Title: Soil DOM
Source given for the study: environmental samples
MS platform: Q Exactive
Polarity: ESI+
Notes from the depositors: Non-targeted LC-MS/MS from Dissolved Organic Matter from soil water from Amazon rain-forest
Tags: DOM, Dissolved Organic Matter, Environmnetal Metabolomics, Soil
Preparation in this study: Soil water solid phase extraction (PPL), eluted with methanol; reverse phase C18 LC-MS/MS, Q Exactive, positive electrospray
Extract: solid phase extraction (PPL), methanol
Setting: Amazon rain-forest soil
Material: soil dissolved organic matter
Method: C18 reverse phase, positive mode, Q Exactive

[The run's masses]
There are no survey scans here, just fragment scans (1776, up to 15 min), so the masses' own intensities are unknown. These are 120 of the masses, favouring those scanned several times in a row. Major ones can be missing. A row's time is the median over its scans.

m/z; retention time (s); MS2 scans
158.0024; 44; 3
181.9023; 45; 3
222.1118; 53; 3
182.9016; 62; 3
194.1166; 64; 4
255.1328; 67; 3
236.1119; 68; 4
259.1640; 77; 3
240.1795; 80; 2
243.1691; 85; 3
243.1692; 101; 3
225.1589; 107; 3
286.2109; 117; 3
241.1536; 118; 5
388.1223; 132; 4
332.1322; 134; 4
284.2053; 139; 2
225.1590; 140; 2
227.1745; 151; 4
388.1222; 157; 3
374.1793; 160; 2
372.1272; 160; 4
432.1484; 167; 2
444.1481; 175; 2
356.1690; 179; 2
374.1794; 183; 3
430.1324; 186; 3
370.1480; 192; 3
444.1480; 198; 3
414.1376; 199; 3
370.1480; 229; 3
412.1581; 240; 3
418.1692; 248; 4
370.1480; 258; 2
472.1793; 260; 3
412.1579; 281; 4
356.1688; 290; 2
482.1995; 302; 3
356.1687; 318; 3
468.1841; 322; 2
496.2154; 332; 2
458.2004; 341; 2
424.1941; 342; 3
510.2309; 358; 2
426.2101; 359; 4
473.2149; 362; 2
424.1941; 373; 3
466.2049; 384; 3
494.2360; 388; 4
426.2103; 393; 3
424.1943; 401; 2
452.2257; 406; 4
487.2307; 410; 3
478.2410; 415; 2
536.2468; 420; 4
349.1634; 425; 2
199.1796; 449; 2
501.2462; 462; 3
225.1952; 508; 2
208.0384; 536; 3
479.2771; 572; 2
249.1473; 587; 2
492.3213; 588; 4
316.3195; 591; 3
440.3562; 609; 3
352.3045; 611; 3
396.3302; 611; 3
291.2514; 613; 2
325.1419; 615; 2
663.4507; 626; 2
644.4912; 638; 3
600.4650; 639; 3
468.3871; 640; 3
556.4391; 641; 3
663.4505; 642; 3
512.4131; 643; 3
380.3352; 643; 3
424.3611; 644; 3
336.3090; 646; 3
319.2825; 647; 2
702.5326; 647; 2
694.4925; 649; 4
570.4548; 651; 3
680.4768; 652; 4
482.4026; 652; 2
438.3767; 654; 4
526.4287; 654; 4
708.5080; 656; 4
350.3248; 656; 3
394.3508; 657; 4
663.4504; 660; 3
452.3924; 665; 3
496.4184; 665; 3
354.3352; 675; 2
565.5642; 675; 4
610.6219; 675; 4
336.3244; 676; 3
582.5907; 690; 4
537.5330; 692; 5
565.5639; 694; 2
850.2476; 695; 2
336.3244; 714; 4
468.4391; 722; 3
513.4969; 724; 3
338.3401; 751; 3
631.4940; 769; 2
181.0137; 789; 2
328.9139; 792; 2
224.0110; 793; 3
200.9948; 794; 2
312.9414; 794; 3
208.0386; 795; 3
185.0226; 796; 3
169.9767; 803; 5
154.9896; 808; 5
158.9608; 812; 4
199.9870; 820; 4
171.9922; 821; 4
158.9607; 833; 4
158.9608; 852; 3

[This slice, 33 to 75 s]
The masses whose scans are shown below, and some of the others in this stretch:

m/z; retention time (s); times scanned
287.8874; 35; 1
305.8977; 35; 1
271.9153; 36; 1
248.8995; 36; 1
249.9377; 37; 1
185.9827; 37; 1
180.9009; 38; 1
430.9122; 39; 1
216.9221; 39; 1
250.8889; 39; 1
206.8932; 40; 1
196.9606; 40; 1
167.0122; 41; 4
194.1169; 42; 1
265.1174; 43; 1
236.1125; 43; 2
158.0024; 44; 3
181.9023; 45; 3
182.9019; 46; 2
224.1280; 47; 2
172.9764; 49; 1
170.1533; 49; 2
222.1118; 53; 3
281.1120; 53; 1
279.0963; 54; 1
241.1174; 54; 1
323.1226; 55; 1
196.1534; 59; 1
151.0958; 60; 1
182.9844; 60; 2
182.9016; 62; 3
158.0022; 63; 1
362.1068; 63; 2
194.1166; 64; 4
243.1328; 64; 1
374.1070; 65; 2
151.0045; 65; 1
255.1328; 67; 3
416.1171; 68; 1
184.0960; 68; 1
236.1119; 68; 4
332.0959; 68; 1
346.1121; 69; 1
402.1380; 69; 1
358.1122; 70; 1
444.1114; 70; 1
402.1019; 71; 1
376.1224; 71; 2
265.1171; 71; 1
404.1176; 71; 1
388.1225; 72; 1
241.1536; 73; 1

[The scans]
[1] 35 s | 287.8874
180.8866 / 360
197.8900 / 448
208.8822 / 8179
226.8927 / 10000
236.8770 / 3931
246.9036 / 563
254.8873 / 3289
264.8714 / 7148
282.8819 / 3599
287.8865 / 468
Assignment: Reads as inorganic or metal-containing ion.

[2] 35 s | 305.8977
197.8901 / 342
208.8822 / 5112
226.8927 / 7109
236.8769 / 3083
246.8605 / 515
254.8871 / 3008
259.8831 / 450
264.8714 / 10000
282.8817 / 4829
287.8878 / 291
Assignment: Reads as inorganic or metal-containing ion.

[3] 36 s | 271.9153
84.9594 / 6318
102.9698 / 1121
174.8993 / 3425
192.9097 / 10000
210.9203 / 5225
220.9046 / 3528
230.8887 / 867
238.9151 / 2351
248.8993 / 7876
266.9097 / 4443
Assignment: Reads as inorganic or metal-containing ion.

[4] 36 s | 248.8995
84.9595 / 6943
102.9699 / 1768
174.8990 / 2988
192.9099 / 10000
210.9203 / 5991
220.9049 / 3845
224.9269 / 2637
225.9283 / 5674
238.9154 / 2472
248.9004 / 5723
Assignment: Reads as inorganic or metal-containing ion.

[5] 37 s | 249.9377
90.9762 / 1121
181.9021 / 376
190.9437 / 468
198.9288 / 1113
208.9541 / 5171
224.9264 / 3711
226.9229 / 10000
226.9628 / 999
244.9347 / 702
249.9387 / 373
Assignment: Reads as inorganic or metal-containing ion.

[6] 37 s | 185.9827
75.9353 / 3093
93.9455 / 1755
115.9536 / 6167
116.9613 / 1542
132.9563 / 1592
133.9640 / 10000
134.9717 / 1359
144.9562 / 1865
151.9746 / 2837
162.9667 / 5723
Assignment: Reads as inorganic or metal-containing ion.

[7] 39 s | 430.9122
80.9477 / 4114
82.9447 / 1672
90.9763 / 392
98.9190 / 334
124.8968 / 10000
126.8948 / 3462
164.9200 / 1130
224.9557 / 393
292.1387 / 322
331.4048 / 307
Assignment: Reads as salt cluster ion.

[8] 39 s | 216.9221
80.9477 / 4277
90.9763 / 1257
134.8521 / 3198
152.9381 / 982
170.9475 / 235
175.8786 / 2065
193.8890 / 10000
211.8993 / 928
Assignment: Reads as inorganic or metal-containing ion.

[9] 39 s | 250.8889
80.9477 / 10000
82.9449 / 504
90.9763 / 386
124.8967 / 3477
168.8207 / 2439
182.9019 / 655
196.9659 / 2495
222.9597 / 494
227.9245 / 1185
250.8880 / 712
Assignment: Reads as inorganic or metal-containing ion.

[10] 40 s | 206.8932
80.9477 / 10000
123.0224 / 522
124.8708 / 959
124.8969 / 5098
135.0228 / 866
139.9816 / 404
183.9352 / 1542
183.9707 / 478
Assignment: Reads as inorganic or metal-containing ion.

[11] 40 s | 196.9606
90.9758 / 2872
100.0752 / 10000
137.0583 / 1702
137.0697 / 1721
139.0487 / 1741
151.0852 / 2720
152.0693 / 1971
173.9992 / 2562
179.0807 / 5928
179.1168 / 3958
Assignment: Reads as inorganic or metal-containing ion. This scan alone may not settle the call.

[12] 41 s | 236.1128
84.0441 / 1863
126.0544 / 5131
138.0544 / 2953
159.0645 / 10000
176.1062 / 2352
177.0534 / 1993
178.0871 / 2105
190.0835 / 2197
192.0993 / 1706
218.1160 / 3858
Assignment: Ion C9H18NO6+, likely [M+H]+ of C9H17NO6; structure open.
Annotated peaks: 159.0645: C7H11O4+ (loss of C2H7NO2) | 138.0544: C7H8NO2+ | 126.0544: C6H8NO2+ | 84.0441: C4H6NO+ (loss of C5H12O5)

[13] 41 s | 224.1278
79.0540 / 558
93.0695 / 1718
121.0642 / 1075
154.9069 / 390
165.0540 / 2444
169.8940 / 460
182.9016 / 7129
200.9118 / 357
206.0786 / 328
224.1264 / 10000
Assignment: Ion formula C12H18NO3+; adduct and structure open. This scan alone may not settle the call.

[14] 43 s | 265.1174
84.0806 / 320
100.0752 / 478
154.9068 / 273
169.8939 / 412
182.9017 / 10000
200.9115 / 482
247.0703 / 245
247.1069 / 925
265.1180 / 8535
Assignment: Best ion formula, uncertain: C13H17N2O4+. This scan alone may not settle the call.

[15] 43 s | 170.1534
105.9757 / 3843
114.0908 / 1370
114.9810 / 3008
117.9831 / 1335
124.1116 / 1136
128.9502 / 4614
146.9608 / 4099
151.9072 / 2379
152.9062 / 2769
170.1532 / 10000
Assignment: Best ion formula, uncertain: C10H20NO+. Some main peaks are unassigned, so the spectrum may be mixed.

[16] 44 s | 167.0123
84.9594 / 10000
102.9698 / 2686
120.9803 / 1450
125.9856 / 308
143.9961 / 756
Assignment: Reads as inorganic or metal-containing ion.

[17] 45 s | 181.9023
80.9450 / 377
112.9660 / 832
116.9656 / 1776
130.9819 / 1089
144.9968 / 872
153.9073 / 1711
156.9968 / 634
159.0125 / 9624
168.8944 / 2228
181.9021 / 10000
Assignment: Reads as inorganic or metal-containing ion. This scan alone may not settle the call.

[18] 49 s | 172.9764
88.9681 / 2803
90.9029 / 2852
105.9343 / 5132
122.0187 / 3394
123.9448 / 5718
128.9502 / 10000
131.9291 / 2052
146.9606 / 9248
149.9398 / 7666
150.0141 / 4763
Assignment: Reads as inorganic or metal-containing ion.

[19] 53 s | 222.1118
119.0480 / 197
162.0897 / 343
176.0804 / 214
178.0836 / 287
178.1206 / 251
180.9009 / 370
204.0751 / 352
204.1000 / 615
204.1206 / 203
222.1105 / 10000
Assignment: Ion C12H16NO3+, likely [M+H]+ of C12H15NO3; structure open.

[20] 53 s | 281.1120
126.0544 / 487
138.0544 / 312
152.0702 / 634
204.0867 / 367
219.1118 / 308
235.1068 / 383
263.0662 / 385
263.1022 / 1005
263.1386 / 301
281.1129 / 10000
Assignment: Ion C13H17N2O5+, likely [M+H]+ of C13H16N2O5; structure open.
Candidates for C13H16N2O5 [M+H]+, with the chance of each: Cc1ncc(COC(=O)C2CCC(=O)N2)c(CO)c1O: 6% | 2-(3-pyridin-3-ylpropanoylamino)pentanedioic acid, O=C(O)CCC(NC(=O)CCc1cccnc1)C(=O)O: 5% | other: 89%
Annotated peaks: 281.1129: C13H17N2O5+ (precursor) | 263.1022: C13H15N2O4+ (loss of H2O) | 235.1068: C12H15N2O3+ (loss of CH2O2) | 219.1118: C12H15N2O2+ (loss of CH2O3) | 204.0867: C8H14NO5+ (loss of C5H3N) | 152.0702: C8H10NO2+ (loss of C5H7NO3) | 138.0544: C7H8NO2+ (loss of C6H9NO3) | 126.0544: C6H8NO2+ (loss of C7H9NO3)

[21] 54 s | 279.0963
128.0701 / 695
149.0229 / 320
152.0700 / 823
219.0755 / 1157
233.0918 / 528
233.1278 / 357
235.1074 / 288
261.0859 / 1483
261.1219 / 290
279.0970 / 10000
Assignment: Ion formula C13H15N2O5+; adduct and structure open.
Annotated peaks: 279.0970: C13H15N2O5+ (precursor) | 261.0859: C13H13N2O4+ (loss of H2O) | 235.1074: C12H15N2O3+ (loss of CO2) | 233.0918: C12H13N2O3+ (loss of CH2O2) | 219.0755: C11H11N2O3+ (loss of C2H4O2) | 152.0700: C8H10NO2+ (loss of C5H5NO3) | 149.0229: C8H5O3+ (loss of C5H10N2O2) | 128.0701: C6H10NO2+ (loss of C7H5NO3)

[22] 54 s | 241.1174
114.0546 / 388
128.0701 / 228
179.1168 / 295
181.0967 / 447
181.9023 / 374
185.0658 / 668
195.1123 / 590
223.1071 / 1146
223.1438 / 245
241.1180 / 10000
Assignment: Best ion formula, uncertain: C11H17N2O4+.
Candidates for C11H16N2O4 [M+H]+, with the chance of each: 3-(2,4-dioxo-1,3-diazaspiro[4.5]decan-3-yl)propanoic acid, O=C(O)CCN1C(=O)NC2(CCCCC2)C1=O: 10% | other: 90%
Annotated peaks: 241.1180: C11H17N2O4+ (precursor) | 223.1071: C11H15N2O3+ (loss of H2O) | 195.1123: C10H15N2O2+ (loss of CH2O2) | 181.0967: C9H13N2O2+ (loss of C2H4O2) | 179.1168: C10H15N2O+ (loss of CH2O3) | 128.0701: C6H10NO2+ (loss of C5H7NO2) | 114.0546: C5H8NO2+ (loss of C6H9NO2)

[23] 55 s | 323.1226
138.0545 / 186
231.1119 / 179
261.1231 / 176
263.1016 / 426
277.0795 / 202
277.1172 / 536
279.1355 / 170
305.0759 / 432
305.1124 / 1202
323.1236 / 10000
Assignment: Best ion formula, uncertain: C15H19N2O6+.
Annotated peaks: 323.1236: C15H19N2O6+ (precursor) | 305.1124: C15H17N2O5+ (loss of H2O) | 277.1172: C14H17N2O4+ (loss of CH2O2) | 277.0795: C13H13N2O5+ (loss of C2H6O) | 263.1016: C13H15N2O4+ (loss of C2H4O2) | 261.1231: C14H17N2O3+ (loss of CH2O3) | 231.1119: C13H15N2O2+ (loss of C2H4O4) | 138.0545: C7H8NO2+ (loss of C8H11NO4)

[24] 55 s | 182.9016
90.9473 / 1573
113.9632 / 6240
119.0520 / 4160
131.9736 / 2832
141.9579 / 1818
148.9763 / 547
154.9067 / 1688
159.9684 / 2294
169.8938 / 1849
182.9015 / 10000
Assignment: Reads as inorganic or metal-containing ion.

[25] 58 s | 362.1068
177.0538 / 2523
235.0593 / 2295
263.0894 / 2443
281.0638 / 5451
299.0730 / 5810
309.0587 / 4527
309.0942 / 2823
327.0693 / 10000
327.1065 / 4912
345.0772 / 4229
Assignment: Ion C14H20NO10+, likely [M+NH4]+ of C14H16O10; structure open.
Annotated peaks: 327.0693: C14H15O9+ (loss of H2O + NH3) | 309.0587: C14H13O8+ (loss of 2 H2O + NH3) | 281.0638: C13H13O7+ | 235.0593: C12H11O5+ | 177.0538: C10H9O3+ (loss of C4H11NO7)

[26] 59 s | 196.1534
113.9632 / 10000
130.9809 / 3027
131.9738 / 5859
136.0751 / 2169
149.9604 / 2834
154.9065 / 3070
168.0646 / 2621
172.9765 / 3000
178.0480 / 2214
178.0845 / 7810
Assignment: Best ion formula, uncertain: C8H22NO4+. This scan alone may not settle the call.

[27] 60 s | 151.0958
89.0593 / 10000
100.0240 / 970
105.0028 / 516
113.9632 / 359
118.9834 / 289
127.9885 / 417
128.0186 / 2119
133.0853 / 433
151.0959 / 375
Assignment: Likely Triethylene glycol, OCCOCCOCCO (C6H14O4, [M+H]+). Likely class: Organooxygen compounds.
Candidates for C6H14O4 [M+H]+, with the chance of each: Triethylene glycol, OCCOCCOCCO: 79% | other: 21%
Annotated peaks: 151.0959: C6H15O4+ (precursor) | 133.0853: C6H13O3+ (loss of H2O) | 89.0593: C4H9O2+ from *CCOCCO

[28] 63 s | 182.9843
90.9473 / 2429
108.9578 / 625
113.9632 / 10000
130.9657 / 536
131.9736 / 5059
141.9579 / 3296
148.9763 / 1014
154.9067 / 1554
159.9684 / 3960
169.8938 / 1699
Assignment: Reads as inorganic or metal-containing ion.

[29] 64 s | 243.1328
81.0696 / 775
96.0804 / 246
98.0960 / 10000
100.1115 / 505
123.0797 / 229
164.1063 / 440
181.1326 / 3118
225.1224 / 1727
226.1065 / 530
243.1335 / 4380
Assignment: Ion formula C11H19N2O4+; adduct and structure open.
Annotated peaks: 243.1335: C11H19N2O4+ (precursor) | 226.1065: C11H16NO4+ (loss of NH3) | 225.1224: C11H17N2O3+ (loss of H2O) | 181.1326: C10H17N2O+ (loss of CH2O3) | 164.1063: C10H14NO+ (loss of CH5NO3) | 100.1115: C6H14N+ (loss of C5H5NO4) | 98.0960: C6H12N+ (loss of C5H7NO4) | 81.0696: C6H9+ (loss of C5H10N2O4)

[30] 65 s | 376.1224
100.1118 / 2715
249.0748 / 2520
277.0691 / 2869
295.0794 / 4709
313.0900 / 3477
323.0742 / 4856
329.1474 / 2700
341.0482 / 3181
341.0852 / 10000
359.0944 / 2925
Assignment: Ion formula C15H22NO10+; adduct and structure open.
Annotated peaks: 359.0944: C15H19O10+ (loss of NH3) | 341.0852: C15H17O9+ (loss of H2O + NH3) | 323.0742: C15H15O8+ (loss of 2 H2O + NH3) | 313.0900: C14H17O8+ (loss of CH5NO2) | 295.0794: C14H15O7+ | 277.0691: C14H13O6+ | 249.0748: C13H13O5+

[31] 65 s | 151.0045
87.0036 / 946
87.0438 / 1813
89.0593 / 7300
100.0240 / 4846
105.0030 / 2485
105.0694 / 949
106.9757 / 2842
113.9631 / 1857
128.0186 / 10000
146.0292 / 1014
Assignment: By mass alone: 87.0438 C4H7O2+. No formula scored well. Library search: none.

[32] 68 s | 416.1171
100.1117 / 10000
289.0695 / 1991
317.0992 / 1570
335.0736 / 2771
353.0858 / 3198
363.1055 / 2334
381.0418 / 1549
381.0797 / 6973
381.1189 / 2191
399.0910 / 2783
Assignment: Mass differences fit NH3 to 399.0910, H2O + NH3 to 381.0797. By mass alone: 100.1117 C6H14N+. No formula scored well. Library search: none.

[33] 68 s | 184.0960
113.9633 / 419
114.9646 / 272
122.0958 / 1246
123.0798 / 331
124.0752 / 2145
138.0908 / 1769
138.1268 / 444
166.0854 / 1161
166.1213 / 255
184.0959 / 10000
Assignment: Ion C9H14NO3+, likely [M+H]+ of C9H13NO3; structure open.
Annotated peaks: 184.0959: C9H14NO3+ (precursor) | 166.0854: C9H12NO2+ (loss of H2O) | 138.0908: C8H12NO+ (loss of CH2O2) | 124.0752: C7H10NO+ (loss of C2H4O2) | 123.0798: C8H11O+ (loss of CH3NO2) | 122.0958: C8H12N+ (loss of CH2O3)

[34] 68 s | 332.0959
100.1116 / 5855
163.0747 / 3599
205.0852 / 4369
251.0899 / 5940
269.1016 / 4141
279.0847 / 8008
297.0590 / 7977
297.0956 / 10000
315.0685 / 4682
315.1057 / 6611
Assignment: Ion formula C13H18NO9+; adduct and structure open.
Annotated peaks: 315.0685: C13H15O9+ (loss of NH3) | 297.0590: C13H13O8+ (loss of H2O + NH3) | 205.0852: C12H13O3+ (loss of CH5NO6) | 163.0747: C10H11O2+ (loss of C3H7NO7)

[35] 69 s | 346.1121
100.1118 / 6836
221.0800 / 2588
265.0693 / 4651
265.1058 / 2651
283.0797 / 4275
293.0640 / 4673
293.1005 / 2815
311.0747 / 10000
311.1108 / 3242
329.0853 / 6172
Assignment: Ion formula C14H20NO9+; adduct and structure open.
Annotated peaks: 329.0853: C14H17O9+ (loss of NH3) | 311.0747: C14H15O8+ (loss of H2O + NH3) | 293.0640: C14H13O7+ (loss of 2 H2O + NH3) | 283.0797: C13H15O7+ (loss of CH5NO2) | 265.0693: C13H13O6+ | 221.0800: C12H13O4+ (loss of C2H7NO5)

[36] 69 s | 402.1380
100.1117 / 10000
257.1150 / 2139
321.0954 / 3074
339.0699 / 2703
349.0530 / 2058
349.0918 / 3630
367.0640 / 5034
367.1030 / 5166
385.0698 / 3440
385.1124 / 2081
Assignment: Best ion formula, uncertain: C17H24NO10+.
Annotated peaks: 385.1124: C17H21O10+ (loss of NH3) | 349.0918: C17H17O8+ (loss of 2 H2O + NH3) | 339.0699: C15H15O9+ | 321.0954: C16H17O7+ | 257.1150: C16H17O3+

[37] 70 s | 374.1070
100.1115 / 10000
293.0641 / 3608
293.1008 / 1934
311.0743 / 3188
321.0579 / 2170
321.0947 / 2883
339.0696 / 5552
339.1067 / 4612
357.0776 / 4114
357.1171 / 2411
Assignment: Reads as metal adduct ion.

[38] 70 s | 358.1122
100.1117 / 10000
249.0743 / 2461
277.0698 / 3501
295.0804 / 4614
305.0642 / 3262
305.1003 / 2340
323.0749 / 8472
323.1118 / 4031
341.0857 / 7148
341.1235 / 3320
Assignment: Ion formula C15H20NO9+; adduct and structure open.
Annotated peaks: 341.0857: C15H17O9+ (loss of NH3) | 323.0749: C15H15O8+ (loss of H2O + NH3) | 305.0642: C15H13O7+ (loss of 2 H2O + NH3) | 295.0804: C14H15O7+ (loss of CH5NO2) | 277.0698: C14H13O6+ | 249.0743: C13H13O5+ (loss of C2H7NO4)

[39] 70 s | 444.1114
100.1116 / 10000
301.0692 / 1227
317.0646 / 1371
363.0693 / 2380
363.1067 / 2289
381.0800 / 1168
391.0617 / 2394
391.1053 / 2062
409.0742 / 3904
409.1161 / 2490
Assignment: Mass differences fit H2O + NH3 to 409.0742. By mass alone: 100.1116 C6H14N+. No formula scored well. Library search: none.

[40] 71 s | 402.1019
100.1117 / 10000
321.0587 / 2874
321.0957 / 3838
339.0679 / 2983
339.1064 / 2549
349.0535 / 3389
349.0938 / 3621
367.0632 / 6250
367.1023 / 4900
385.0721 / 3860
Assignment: Reads as metal adduct ion.

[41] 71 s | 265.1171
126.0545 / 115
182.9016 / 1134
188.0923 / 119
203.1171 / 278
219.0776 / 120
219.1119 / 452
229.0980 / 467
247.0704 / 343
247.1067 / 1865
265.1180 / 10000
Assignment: Ion C13H17N2O4+, likely [M+H]+ of C13H16N2O4; structure open.
Annotated peaks: 265.1180: C13H17N2O4+ (precursor) | 247.1067: C13H15N2O3+ (loss of H2O) | 219.1119: C12H15N2O2+ (loss of CH2O2) | 203.1171: C12H15N2O+ (loss of CH2O3) | 126.0545: C6H8NO2+ (loss of C7H9NO2)

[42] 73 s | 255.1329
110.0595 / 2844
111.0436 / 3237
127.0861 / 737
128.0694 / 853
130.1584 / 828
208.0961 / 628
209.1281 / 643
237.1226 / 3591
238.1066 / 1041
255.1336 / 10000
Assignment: Ion formula C12H19N2O4+; adduct and structure open.
Annotated peaks: 255.1336: C12H19N2O4+ (precursor) | 238.1066: C12H16NO4+ (loss of NH3) | 237.1226: C12H17N2O3+ (loss of H2O) | 209.1281: C11H17N2O2+ (loss of CH2O2) | 208.0961: C11H14NO3+ (loss of CH5NO) | 128.0694: C6H10NO2+ (loss of C6H9NO2) | 127.0861: C6H11N2O+ (loss of C6H8O3) | 111.0436: C6H7O2+ (loss of C6H12N2O2) | 110.0595: C6H8NO+ (loss of C6H11NO3)

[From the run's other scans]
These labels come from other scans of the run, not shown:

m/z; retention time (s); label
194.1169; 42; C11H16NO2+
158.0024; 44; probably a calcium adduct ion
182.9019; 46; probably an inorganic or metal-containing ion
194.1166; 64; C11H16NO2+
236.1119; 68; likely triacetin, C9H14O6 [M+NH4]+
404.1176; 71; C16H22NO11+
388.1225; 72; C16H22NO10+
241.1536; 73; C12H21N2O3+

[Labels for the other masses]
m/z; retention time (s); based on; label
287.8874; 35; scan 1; probably an inorganic or metal-containing ion
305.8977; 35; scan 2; probably an inorganic or metal-containing ion
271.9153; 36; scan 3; probably an inorganic or metal-containing ion
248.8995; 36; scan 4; probably an inorganic or metal-containing ion
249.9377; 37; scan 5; probably an inorganic or metal-containing ion
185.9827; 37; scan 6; probably an inorganic or metal-containing ion
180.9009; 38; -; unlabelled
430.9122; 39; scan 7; probably a salt cluster ion
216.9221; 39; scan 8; probably an inorganic or metal-containing ion
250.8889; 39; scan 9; probably an inorganic or metal-containing ion
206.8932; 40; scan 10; probably an inorganic or metal-containing ion
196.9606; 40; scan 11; probably an inorganic or metal-containing ion
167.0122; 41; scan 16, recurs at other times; probably an inorganic or metal-containing ion (perhaps background, or a peak's tail)
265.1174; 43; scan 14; tentatively C13H17N2O4+
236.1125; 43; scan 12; probably C9H17NO6 [M+H]+
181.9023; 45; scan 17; probably an inorganic or metal-containing ion
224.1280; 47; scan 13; probably C12H18NO3+
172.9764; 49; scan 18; probably an inorganic or metal-containing ion
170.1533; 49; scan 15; tentatively C10H20NO+ (the spectrum may be mixed)
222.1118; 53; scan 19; probably C12H15NO3 [M+H]+
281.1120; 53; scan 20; probably C13H16N2O5 [M+H]+
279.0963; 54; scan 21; C13H15N2O5+
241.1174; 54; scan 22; tentatively C11H17N2O4+
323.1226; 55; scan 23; tentatively C15H19N2O6+
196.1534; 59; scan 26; tentatively C8H22NO4+
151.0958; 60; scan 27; likely Triethylene glycol, C6H14O4 [M+H]+, usually a lab contaminant
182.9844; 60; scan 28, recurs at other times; probably an inorganic or metal-containing ion (perhaps background, or a peak's tail)
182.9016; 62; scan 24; probably an inorganic or metal-containing ion
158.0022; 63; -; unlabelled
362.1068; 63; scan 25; probably C14H16O10 [M+NH4]+
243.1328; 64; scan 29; C11H19N2O4+
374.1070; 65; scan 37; probably a metal adduct ion
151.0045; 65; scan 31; unlabelled
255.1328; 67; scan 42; C12H19N2O4+
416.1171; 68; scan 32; unlabelled
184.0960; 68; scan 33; probably C9H13NO3 [M+H]+
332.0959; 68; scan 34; C13H18NO9+
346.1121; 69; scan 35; C14H20NO9+
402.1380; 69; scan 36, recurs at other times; tentatively C17H24NO10+ (perhaps background, or a peak's tail)
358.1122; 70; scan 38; C15H20NO9+
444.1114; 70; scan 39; unlabelled
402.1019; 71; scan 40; probably a metal adduct ion
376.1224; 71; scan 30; C15H22NO10+
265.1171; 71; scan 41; probably C13H16N2O4 [M+H]+